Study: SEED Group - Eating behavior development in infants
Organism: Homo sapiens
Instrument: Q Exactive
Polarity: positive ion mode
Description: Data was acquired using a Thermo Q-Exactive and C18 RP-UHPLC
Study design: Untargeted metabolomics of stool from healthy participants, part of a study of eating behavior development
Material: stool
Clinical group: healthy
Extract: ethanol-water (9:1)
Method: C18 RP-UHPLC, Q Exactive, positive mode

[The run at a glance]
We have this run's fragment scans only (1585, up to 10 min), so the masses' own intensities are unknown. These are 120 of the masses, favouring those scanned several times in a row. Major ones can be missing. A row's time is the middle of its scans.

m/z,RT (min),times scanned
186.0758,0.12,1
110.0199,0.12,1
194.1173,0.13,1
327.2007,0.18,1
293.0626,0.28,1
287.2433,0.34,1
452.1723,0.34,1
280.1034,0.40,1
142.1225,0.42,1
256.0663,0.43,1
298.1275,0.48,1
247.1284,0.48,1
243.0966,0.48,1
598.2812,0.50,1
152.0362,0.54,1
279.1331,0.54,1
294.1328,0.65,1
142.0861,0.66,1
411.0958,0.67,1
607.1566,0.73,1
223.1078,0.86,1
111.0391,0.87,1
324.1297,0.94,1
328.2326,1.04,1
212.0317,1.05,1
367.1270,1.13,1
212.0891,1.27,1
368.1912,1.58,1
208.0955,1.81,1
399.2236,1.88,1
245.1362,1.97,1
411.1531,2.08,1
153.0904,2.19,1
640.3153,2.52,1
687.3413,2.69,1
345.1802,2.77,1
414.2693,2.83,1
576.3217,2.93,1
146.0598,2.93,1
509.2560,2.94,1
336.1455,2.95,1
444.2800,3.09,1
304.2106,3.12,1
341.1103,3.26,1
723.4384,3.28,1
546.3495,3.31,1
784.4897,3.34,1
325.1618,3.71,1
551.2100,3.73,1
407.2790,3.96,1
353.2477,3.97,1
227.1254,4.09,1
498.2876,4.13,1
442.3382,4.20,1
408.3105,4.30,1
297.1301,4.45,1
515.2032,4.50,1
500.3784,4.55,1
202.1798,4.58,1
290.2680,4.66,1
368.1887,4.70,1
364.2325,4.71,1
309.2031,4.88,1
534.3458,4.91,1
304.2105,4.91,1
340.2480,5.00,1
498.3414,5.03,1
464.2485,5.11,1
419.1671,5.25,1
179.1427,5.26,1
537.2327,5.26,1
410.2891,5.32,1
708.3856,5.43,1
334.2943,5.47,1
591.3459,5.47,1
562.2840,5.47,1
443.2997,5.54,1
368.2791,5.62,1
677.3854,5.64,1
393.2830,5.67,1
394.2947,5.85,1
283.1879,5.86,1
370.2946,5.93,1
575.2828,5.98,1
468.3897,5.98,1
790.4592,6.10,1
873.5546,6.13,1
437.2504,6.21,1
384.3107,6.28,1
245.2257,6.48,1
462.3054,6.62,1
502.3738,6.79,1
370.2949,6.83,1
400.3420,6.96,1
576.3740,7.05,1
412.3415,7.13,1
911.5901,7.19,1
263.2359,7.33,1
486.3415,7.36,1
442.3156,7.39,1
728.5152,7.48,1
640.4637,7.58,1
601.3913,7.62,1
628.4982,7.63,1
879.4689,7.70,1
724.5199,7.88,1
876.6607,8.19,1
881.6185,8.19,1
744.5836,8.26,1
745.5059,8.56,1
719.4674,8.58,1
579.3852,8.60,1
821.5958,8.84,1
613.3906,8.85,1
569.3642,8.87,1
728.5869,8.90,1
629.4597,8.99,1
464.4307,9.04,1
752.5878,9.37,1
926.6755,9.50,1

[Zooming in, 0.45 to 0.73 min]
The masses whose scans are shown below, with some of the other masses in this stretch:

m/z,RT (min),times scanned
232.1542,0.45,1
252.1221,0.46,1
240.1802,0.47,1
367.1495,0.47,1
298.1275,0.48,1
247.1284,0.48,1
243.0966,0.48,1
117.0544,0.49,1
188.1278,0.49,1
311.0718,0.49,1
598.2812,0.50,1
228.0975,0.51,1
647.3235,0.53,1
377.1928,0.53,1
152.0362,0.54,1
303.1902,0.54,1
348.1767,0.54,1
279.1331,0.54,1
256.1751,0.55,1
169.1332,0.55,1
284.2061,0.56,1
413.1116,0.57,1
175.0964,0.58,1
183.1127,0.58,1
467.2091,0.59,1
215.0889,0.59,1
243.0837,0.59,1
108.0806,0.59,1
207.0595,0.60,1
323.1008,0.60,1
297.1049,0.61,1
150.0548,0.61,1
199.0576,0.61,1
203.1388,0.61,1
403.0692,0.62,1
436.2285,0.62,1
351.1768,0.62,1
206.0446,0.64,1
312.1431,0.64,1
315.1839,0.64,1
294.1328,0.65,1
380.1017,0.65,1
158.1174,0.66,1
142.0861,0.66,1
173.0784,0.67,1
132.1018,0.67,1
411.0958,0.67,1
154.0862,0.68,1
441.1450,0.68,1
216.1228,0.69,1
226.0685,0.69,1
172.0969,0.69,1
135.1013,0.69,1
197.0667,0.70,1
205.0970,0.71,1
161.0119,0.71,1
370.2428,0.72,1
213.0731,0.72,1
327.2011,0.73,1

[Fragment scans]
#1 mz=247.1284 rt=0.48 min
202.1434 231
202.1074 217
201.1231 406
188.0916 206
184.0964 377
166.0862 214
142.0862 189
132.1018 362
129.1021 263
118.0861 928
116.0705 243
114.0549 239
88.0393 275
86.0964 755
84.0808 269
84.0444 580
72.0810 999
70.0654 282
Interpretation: Likely formula C10H18N2O5 ([M+H]+, ion C10H19N2O5+). (p = 0.94).
Chance of each structure for C10H18N2O5 [M+H]+: gamma-glutamylvaline, CC(C)C(NC(=O)CCC(N)C(=O)O)C(=O)O (25%) | H-glu-val-oh, CC(C)C(NC(=O)C(N)CCC(=O)O)C(=O)O (7%) | Asp-Ile, CCC(C)C(NC(=O)C(N)CC(=O)O)C(=O)O (5%) | 2-amino-5-[[(1S)-1-carboxybutyl]amino]-5-oxopentanoic acid, CCCC(NC(=O)CCC(N)C(=O)O)C(=O)O (4%) | something else (59%)
Assigned peaks: 202.1074 = C9H16NO4+ (loss of CH3NO) | 201.1231 = C9H17N2O3+ (loss of CH2O2) | 188.0916 = C8H14NO4+ (loss of C2H5NO) | 184.0964 = C9H14NO3+ (loss of CH5NO2) | 166.0862 = C9H12NO2+ | 142.0862 = C7H12NO2+ | 132.1018 = C6H14NO2+ | 129.1021 = C6H13N2O+ | 118.0861 = C5H12NO2+ | 116.0705 = C5H10NO2+ | 114.0549 = C5H8NO2+ | 88.0393 = C3H6NO2+ | 86.0964 = C5H12N+ | 84.0808 = C5H10N+ | 84.0444 = C4H6NO+ | 72.0810 = C4H10N+ | 70.0654 = C4H8N+

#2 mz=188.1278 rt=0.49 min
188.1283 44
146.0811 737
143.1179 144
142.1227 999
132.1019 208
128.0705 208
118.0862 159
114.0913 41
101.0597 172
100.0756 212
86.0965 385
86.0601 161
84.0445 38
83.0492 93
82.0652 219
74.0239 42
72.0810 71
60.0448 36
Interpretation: Likely formula C9H17NO3 ([M+H]+, ion C9H18NO3+). (p = 0.92).
Assigned peaks: 188.1283 = precursor | 146.0811 = C6H12NO3+ (loss of C3H6) | 142.1227 = C8H16NO+ (loss of CH2O2) | 132.1019 = C6H14NO2+ (loss of C3H4O) | 128.0705 = C6H10NO2+ (loss of C3H8O) | 118.0862 = C5H12NO2+ (loss of C4H6O) | 114.0913 = C6H12NO+ (loss of C3H6O2) | 101.0597 = C5H9O2+ (loss of C4H9NO) | 100.0756 = C5H10NO+ (loss of C4H8O2) | 86.0965 = C5H12N+ | 86.0601 = C4H8NO+ | 83.0492 = C5H7O+ | 82.0652 = C5H8N+ | 74.0239 = C2H4NO2+ | 72.0810 = C4H10N+

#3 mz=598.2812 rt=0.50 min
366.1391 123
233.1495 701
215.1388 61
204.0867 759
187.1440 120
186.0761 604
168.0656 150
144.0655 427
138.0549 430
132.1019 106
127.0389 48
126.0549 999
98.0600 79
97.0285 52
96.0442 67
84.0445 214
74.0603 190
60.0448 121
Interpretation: Likely formula C24H43N3O14 ([M+H]+, ion C24H44N3O14+). (p = 1.00).
Chance of each structure for C24H43N3O14 [M+H]+: CCC(C)C(NC(=O)C(N)C(C)OC1OC(CO)C(O)C(OC2OC(CO)C(O)C(O)C2O)C1NC(C)=O)C(=O)O (in silico) (8%) | CC(=O)NC1C(OC(C)C(N)C(=O)NC(CC(C)C)C(=O)O)OC(CO)C(O)C1OC1OC(CO)C(O)C(O)C1O (in silico) (4%) | something else (88%)
Assigned peaks: 366.1391 = C14H24NO10+ | 233.1495 = C10H21N2O4+ | 215.1388 = C10H19N2O3+ | 204.0867 = C8H14NO5+ | 187.1440 = C9H19N2O2+ | 186.0761 = C8H12NO4+ | 168.0656 = C8H10NO3+ | 144.0655 = C6H10NO3+ | 138.0549 = C7H8NO2+ | 132.1019 = C6H14NO2+ | 127.0389 = C6H7O3+ | 126.0549 = C6H8NO2+ | 98.0600 = C5H8NO+ | 97.0285 = C5H5O2+ | 96.0442 = C5H6NO+ | 84.0445 = C4H6NO+ | 74.0603 = C3H8NO+ | 60.0448 = C2H6NO+

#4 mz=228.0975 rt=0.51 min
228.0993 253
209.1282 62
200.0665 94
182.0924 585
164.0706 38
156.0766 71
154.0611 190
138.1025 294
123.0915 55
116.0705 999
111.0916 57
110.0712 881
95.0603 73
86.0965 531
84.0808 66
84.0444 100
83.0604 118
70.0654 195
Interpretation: Likely formula C9H13N3O4 ([M+H]+, ion C9H14N3O4+). (p = 0.94).
Assigned peaks: 228.0993 = precursor | 200.0665 = C7H10N3O4+ (loss of C2H4) | 182.0924 = C8H12N3O2+ (loss of CH2O2) | 156.0766 = C6H10N3O2+ (loss of C3H4O2) | 154.0611 = C6H8N3O2+ (loss of C3H6O2) | 138.1025 = C7H12N3+ (loss of C2H2O4) | 123.0915 = C7H11N2+ | 116.0705 = C5H10NO2+ | 111.0916 = C6H11N2+ | 110.0712 = C5H8N3+ | 95.0603 = C5H7N2+ | 86.0965 = C5H12N+ | 84.0808 = C5H10N+ | 84.0444 = C4H6NO+ | 83.0604 = C4H7N2+ | 70.0654 = C4H8N+

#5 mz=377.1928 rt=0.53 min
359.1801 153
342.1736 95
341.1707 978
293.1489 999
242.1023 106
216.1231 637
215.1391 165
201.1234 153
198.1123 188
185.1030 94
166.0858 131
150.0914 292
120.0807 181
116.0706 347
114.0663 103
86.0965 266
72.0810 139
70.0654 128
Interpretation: Likely formula C16H28N2O8 ([M+H]+, ion C16H29N2O8+). (p = 0.92).
Assigned peaks: 359.1801 = C16H27N2O7+ (loss of H2O) | 341.1707 = C16H25N2O6+ (loss of 2 H2O) | 293.1489 = C15H21N2O4+ | 242.1023 = C11H16NO5+ | 216.1231 = C10H18NO4+ | 215.1391 = C10H19N2O3+ | 201.1234 = C9H17N2O3+ | 198.1123 = C10H16NO3+ | 166.0858 = C9H12NO2+ | 150.0914 = C9H12NO+ | 120.0807 = C8H10N+ | 116.0706 = C5H10NO2+ | 86.0965 = C5H12N+ | 72.0810 = C4H10N+ | 70.0654 = C4H8N+

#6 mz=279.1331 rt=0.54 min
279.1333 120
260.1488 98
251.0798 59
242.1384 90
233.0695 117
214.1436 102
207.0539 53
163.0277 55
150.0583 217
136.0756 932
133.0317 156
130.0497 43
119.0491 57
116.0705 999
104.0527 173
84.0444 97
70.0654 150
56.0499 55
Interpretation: C14H18N2O4, [M+H]+: tyrosyl-proline or an isomer (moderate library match). C1CCN(C(=O)C(N)Cc2ccc(O)cc2)C1C(=O)O.
Assigned peaks: 279.1333 = precursor | 136.0756 = C8H10NO+ | 119.0491 = C8H7O+ | 116.0705 = C5H10NO2+ | 84.0444 = C4H6NO+ | 70.0654 = C4H8N+

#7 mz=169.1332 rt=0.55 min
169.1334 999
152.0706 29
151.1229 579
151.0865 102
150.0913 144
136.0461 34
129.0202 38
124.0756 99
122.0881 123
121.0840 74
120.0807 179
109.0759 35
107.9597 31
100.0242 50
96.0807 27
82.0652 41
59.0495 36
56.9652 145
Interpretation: Ion formula C9H17N2O+; adduct and structure open. (p = 0.99).
Assigned peaks: 169.1334 = precursor | 151.1229 = C9H15N2+ (loss of H2O) | 124.0756 = C7H10NO+ (loss of C2H7N) | 120.0807 = C8H10N+ | 109.0759 = C6H9N2+ (loss of C3H8O) | 96.0807 = C6H10N+ (loss of C3H7NO) | 82.0652 = C5H8N+ (loss of C4H9NO) | 59.0495 = C3H7O+

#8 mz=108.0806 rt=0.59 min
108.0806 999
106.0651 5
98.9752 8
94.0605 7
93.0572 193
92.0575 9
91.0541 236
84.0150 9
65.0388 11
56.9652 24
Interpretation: Likely formula C7H9N ([M+H]+, ion C7H10N+). (p = 0.99).
Chance of each structure for C7H9N [M+H]+: 4-Methylaniline, Cc1ccc(N)cc1 (19%) | o-Toluidine, Cc1ccccc1N (15%) | something else (66%)
Assigned peaks: 108.0806 = precursor | 93.0572 = C6H7N+• | 91.0541 = C7H7+ (loss of NH3) | 65.0388 = C5H5+ (loss of C2H5N)

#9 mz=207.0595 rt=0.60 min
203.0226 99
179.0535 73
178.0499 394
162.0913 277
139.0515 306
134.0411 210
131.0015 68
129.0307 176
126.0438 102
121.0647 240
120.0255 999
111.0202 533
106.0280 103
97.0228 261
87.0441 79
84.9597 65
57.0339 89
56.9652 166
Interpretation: No annotation.

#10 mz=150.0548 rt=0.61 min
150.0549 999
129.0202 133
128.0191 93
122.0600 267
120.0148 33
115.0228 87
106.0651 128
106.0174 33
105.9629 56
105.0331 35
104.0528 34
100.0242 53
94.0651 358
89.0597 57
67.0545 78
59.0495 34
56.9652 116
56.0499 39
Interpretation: Ion formula C8H8NO2+; adduct and structure open. (p = 1.00).
Assigned peaks: 150.0549 = precursor | 122.0600 = C7H8NO+ (loss of CO) | 106.0651 = C7H8N+ (loss of CO2) | 105.0331 = C7H5O+ (loss of CH3NO) | 94.0651 = C6H8N+ (loss of C2O2) | 67.0545 = C5H7+ (loss of C3HNO2)

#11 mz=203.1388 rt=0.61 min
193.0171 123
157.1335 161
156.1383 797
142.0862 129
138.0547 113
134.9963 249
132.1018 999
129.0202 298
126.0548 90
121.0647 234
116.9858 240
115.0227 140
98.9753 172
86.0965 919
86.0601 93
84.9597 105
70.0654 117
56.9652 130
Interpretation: Ion formula C9H19N2O3+; adduct and structure open. (p = 1.00).
Chance of each structure for C9H18N2O3 [M+H]+: Ala-Leu, CC(C)CC(NC(=O)C(C)N)C(=O)O (26%) | Ala-Ile, CCC(C)C(NC(=O)C(C)N)C(=O)O (19%) | something else (55%)
Assigned peaks: 157.1335 = C8H17N2O+ (loss of CH2O2) | 142.0862 = C7H12NO2+ (loss of C2H7NO) | 132.1018 = C6H14NO2+ (loss of C3H5NO) | 126.0548 = C6H8NO2+ | 121.0647 = C8H9O+ | 86.0965 = C5H12N+ | 86.0601 = C4H8NO+ | 70.0654 = C4H8N+

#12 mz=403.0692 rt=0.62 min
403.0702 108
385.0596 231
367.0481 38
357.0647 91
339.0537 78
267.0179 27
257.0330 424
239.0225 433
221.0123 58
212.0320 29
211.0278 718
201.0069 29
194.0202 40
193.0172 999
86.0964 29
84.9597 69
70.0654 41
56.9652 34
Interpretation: Ranked ion formulas (unconfirmed): C19H16ClN2O6+, score 0.14. Neutral losses: H2O to 385.0596.

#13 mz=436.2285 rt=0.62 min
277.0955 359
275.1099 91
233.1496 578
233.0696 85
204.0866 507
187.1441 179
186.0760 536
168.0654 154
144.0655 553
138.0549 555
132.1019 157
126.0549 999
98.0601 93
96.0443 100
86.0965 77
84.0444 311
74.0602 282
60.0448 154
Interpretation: Likely formula C18H33N3O9 ([M+H]+, ion C18H34N3O9+). (p = 0.99). Class: Organooxygen compounds.
Chance of each structure for C18H33N3O9 [M+H]+: CC(=O)NC1C(OC(C)C(N)C(=O)NC(CC(C)C)C(=O)O)OC(CO)C(O)C1O (in silico) (10%) | CCC(C)C(NC(=O)C(N)C(C)OC1OC(CO)C(O)C(O)C1NC(C)=O)C(=O)O (in silico) (6%) | something else (84%)
Assigned peaks: 275.1099 = C7H19N2O9+ | 233.1496 = C10H21N2O4+ | 233.0696 = C15H9N2O+ | 204.0866 = C8H14NO5+ | 187.1441 = C9H19N2O2+ | 186.0760 = C8H12NO4+ | 168.0654 = C8H10NO3+ | 144.0655 = C6H10NO3+ | 138.0549 = C7H8NO2+ | 132.1019 = C6H14NO2+ | 126.0549 = C6H8NO2+ | 98.0601 = C5H8NO+ | 96.0443 = C5H6NO+ | 86.0965 = C5H12N+ | 84.0444 = C4H6NO+ | 74.0602 = C3H8NO+ | 60.0448 = C2H6NO+

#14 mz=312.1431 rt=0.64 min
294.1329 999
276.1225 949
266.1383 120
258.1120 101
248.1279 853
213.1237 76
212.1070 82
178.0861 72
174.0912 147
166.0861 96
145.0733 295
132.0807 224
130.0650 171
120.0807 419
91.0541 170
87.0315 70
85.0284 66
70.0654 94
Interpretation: Likely formula C15H21NO6 ([M+H]+, ion C15H22NO6+). (p = 0.99).
Chance of each structure for C15H21NO6 [M+H]+: CC1OC(O)(CNC(Cc2ccccc2)C(=O)O)C(O)C1O (in silico) (13%) | something else (87%)
Assigned peaks: 294.1329 = C15H20NO5+ (loss of H2O) | 276.1225 = C15H18NO4+ (loss of 2 H2O) | 266.1383 = C14H20NO4+ (loss of CH2O2) | 258.1120 = C15H16NO3+ (loss of 3 H2O) | 248.1279 = C14H18NO3+ (loss of CH2O2 + H2O) | 212.1070 = C14H14NO+ | 178.0861 = C10H12NO2+ | 174.0912 = C11H12NO+ | 166.0861 = C9H12NO2+ | 132.0807 = C9H10N+ | 130.0650 = C9H8N+ | 120.0807 = C8H10N+ | 91.0541 = C7H7+ | 85.0284 = C4H5O2+ | 70.0654 = C4H8N+

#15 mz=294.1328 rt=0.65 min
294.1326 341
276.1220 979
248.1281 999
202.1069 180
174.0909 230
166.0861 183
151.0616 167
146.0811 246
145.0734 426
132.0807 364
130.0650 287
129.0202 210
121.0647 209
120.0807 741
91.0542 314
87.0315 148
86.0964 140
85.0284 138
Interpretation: Comes out with scan 14, and the two masses fit one molecule, C15H21NO6, as [M+H]+ there and [M+H-H2O]+ here. That would make the ion C15H20NO5+.
Assigned peaks: 294.1326 = precursor | 276.1220 = C15H18NO4+ (loss of H2O) | 248.1281 = C14H18NO3+ (loss of CH2O2) | 202.1069 = C9H16NO4+ (loss of C6H4O) | 174.0909 = C11H12NO+ | 166.0861 = C9H12NO2+ | 146.0811 = C6H12NO3+ | 132.0807 = C9H10N+ | 130.0650 = C9H8N+ | 121.0647 = C8H9O+ | 120.0807 = C8H10N+ | 91.0542 = C7H7+ | 86.0964 = C5H12N+ | 85.0284 = C4H5O2+

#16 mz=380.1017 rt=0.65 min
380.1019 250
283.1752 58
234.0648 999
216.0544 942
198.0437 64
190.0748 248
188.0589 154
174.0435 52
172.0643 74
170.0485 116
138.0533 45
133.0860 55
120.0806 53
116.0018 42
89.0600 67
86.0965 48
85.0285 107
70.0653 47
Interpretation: Likely calcium adduct ion: CaC16H22NO7+. (p = 0.53)

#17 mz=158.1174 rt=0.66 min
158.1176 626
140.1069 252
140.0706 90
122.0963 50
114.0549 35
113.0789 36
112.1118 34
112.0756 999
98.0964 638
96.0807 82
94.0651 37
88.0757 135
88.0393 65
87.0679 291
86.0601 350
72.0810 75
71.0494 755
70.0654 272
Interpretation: Ion formula C8H16NO2+; adduct and structure open. (p = 0.98).
Assigned peaks: 158.1176 = precursor | 140.1069 = C8H14NO+ (loss of H2O) | 122.0963 = C8H12N+ (loss of 2 H2O) | 112.0756 = C6H10NO+ (loss of C2H6O) | 98.0964 = C6H12N+ (loss of C2H4O2) | 96.0807 = C6H10N+ (loss of C2H6O2) | 88.0757 = C4H10NO+ (loss of C4H6O) | 88.0393 = C3H6NO2+ (loss of C5H10) | 86.0601 = C4H8NO+ (loss of C4H8O) | 72.0810 = C4H10N+ (loss of C4H6O2) | 71.0494 = C4H7O+ (loss of C4H9NO) | 70.0654 = C4H8N+ (loss of C4H8O2)

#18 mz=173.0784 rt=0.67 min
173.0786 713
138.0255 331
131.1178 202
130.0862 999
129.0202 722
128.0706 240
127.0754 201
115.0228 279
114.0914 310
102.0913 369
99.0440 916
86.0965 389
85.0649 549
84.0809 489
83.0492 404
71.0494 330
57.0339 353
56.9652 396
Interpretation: Unknown.

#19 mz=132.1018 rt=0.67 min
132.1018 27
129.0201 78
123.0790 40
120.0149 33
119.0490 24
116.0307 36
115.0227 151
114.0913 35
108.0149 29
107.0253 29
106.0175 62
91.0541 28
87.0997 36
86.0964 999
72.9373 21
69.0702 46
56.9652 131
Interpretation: Likely formula C6H13NO2 ([M+H]+, ion C6H14NO2+). (p = 0.90).
Assigned peaks: 132.1018 = precursor | 86.0964 = C5H12N+ (loss of CH2O2) | 69.0702 = C5H9+ (loss of CH5NO2)

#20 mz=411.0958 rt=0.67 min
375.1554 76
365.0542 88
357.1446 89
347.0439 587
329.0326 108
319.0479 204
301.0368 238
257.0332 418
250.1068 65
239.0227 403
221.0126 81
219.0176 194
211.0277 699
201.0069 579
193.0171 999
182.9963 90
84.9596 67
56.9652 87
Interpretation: Ranked ion formulas (unconfirmed): C16H19N4O7S+, score 0.22.

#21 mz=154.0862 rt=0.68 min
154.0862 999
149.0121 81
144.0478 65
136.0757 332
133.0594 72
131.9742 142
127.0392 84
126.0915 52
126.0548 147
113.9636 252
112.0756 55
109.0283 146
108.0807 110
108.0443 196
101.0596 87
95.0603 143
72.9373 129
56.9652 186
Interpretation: Ion formula C8H12NO2+; adduct and structure open.

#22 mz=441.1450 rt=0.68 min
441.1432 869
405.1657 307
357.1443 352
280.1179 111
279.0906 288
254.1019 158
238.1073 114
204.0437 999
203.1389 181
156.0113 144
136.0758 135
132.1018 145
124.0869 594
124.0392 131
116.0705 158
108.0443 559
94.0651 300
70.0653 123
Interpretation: Tentatively Cc1cc(C)nc(NS(=O)(=O)c2ccc(NC3OC(CO)C(O)C(O)C3O)cc2)n1 (C18H24N4O7S, [M+H]+). (p = 0.69). Class: Benzene and substituted derivatives.
Chance of each structure for C18H24N4O7S [M+H]+: Cc1cc(C)nc(NS(=O)(=O)c2ccc(NC3OC(CO)C(O)C(O)C3O)cc2)n1 (69%) | something else (31%)
Assigned peaks: 441.1432 = precursor | 280.1179 = C14H18NO5+ | 279.0906 = C12H15N4O2S+ | 254.1019 = C12H16NO5+ | 238.1073 = C12H16NO4+ | 203.1389 = C9H19N2O3+ | 156.0113 = C6H6NO2S+ | 136.0758 = C8H10NO+ | 132.1018 = C6H14NO2+ | 124.0869 = C6H10N3+ | 124.0392 = C6H6NO2+ | 116.0705 = C5H10NO2+ | 108.0443 = C6H6NO+ | 94.0651 = C6H8N+ | 70.0653 = C4H8N+

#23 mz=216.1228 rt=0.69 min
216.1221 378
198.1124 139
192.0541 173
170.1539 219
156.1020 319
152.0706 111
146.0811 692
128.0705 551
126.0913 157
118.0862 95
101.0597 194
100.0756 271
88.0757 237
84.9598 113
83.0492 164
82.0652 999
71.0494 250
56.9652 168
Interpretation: Likely formula C10H17NO4 ([M+H]+, ion C10H18NO4+). (p = 0.95).
Chance of each structure for C10H17NO4 [M+H]+: CCCC(=O)NC(CCC(C)=O)C(=O)O (in silico) (21%) | something else (79%)
Assigned peaks: 216.1221 = precursor | 198.1124 = C10H16NO3+ (loss of H2O) | 156.1020 = C8H14NO2+ (loss of C2H4O2) | 152.0706 = C8H10NO2+ | 146.0811 = C6H12NO3+ (loss of C4H6O) | 128.0705 = C6H10NO2+ (loss of C4H8O2) | 126.0913 = C7H12NO+ (loss of C3H6O3) | 118.0862 = C5H12NO2+ (loss of C5H6O2) | 101.0597 = C5H9O2+ | 100.0756 = C5H10NO+ | 88.0757 = C4H10NO+ | 83.0492 = C5H7O+ | 82.0652 = C5H8N+ | 71.0494 = C4H7O+

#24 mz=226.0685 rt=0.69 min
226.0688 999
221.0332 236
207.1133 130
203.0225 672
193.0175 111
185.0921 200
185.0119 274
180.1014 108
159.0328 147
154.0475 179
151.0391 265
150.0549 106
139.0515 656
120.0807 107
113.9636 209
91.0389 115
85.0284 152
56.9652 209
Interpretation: Best ion formula, uncertain: C8H13NNaO5+. Another ion of the same compound would help confirm this. Much of the strong signal is not assigned to this ion.

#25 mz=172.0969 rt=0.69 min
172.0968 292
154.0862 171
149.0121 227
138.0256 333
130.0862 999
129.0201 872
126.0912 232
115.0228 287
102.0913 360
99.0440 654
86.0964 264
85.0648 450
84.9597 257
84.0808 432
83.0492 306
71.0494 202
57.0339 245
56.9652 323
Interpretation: Likely formula C8H13NO3 ([M+H]+, ion C8H14NO3+). (p = 0.82).
Assigned peaks: 172.0968 = precursor | 154.0862 = C8H12NO2+ (loss of H2O) | 130.0862 = C6H12NO2+ (loss of C2H2O) | 126.0912 = C7H12NO+ (loss of CH2O2) | 102.0913 = C5H12NO+ (loss of C3H2O2) | 99.0440 = C5H7O2+ (loss of C3H7NO) | 86.0964 = C5H12N+ (loss of C3H2O3) | 85.0648 = C5H9O+ (loss of C3H5NO2) | 84.0808 = C5H10N+ (loss of C3H4O3) | 83.0492 = C5H7O+ (loss of C3H7NO2) | 71.0494 = C4H7O+ | 57.0339 = C3H5O+

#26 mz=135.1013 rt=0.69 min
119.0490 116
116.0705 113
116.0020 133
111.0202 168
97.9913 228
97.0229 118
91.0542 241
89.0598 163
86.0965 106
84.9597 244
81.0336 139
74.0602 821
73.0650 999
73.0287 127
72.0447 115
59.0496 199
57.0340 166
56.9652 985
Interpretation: Neutral losses: C2H6O to 89.0598. By mass alone: 89.0598 C4H9O2+, 86.0965 C5H12N+, 74.0602 C3H8NO+, 73.0650 C4H9O+, 59.0496 C3H7O+. Often a marker: 89.0598 (polyethylene glycol unit); isomers are possible.

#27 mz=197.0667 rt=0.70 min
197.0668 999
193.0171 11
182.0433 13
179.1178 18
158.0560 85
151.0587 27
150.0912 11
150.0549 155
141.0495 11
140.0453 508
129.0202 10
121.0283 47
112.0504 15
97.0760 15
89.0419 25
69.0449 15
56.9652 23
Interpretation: Likely formula C7H8N4O3 ([M+H]+, ion C7H9N4O3+). A better scan would help confirm this. (p = 0.86).
Chance of each structure for C7H8N4O3 [M+H]+: 1,7-dimethyluric acid, Cn1c(=O)[nH]c2[nH]c(=O)n(C)c2c1=O (17%) | 8-(hydroxymethyl)-1-methyl-3,7-dihydropurine-2,6-dione, Cn1c(=O)[nH]c2nc(CO)[nH]c2c1=O (3%) | 1,9-dimethyluric acid, Cn1c(=O)[nH]c2c([nH]c(=O)n2C)c1=O (3%) | something else (77%)
Assigned peaks: 197.0668 = precursor | 158.0560 = C5H8N3O3+ (loss of C2HN) | 140.0453 = C5H6N3O2+ (loss of C2H3NO)

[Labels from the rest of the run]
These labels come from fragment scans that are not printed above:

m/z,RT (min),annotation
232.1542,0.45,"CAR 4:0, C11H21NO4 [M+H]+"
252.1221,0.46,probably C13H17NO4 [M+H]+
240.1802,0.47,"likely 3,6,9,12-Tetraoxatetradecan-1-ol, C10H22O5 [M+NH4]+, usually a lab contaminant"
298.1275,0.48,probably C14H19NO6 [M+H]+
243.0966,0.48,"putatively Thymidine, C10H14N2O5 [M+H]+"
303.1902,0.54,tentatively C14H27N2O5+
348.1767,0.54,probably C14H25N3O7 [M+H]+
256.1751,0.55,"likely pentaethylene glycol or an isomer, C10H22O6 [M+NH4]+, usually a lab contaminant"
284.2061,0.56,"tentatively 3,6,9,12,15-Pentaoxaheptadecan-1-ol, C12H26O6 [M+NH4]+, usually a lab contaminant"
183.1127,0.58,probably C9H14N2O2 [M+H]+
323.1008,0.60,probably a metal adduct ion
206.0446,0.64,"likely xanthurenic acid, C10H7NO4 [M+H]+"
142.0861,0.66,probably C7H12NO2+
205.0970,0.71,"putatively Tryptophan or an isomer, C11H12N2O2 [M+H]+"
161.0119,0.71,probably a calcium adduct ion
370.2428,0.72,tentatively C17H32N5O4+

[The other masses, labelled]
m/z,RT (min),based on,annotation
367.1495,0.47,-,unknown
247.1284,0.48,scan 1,probably C10H18N2O5 [M+H]+
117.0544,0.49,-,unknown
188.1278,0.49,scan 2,probably C9H17NO3 [M+H]+
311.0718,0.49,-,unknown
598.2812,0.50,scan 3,probably C24H43N3O14 [M+H]+
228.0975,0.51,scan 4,probably C9H13N3O4 [M+H]+
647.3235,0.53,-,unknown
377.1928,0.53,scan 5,probably C16H28N2O8 [M+H]+
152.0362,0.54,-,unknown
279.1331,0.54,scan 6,"tentatively tyrosyl-proline or an isomer, C14H18N2O4 [M+H]+"
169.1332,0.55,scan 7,C9H17N2O+
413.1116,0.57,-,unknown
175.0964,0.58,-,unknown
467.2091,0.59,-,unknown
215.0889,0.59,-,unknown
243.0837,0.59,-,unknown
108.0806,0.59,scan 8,probably C7H9N [M+H]+
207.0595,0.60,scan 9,unknown
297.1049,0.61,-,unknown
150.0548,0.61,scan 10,C8H8NO2+
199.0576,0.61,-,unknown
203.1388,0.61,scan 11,C9H19N2O3+
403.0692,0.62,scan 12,unknown
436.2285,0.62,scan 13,probably C18H33N3O9 [M+H]+
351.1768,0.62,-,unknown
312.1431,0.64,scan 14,probably C15H21NO6 [M+H]+
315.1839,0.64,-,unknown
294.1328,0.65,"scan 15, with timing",probably [M+H-H2O]+ of the molecule that gives 312.1431 (C15H21NO6)
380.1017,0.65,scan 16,probably a calcium adduct ion
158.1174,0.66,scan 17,C8H16NO2+
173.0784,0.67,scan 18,unknown
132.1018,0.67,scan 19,probably C6H13NO2 [M+H]+
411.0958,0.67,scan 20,unknown
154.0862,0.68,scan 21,probably C8H12NO2+
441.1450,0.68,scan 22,"tentatively Cc1cc(C)nc(NS(=O)(=O)c2ccc(NC3OC(CO)C(O)C(O)C3O)cc2)n1, C18H24N4O7S [M+H]+"
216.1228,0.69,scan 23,probably C10H17NO4 [M+H]+
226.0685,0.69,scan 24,tentatively C8H13NNaO5+ (the spectrum may be mixed)
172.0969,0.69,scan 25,probably C8H13NO3 [M+H]+
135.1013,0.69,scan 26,unknown
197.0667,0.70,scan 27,probably C7H8N4O3 [M+H]+
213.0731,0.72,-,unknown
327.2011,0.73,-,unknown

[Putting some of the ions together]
- At 0.64 min, 2 masses probably come from one molecule, C15H21NO6: 312.1431 [M+H]+ and 294.1328 [M+H-H2O]+.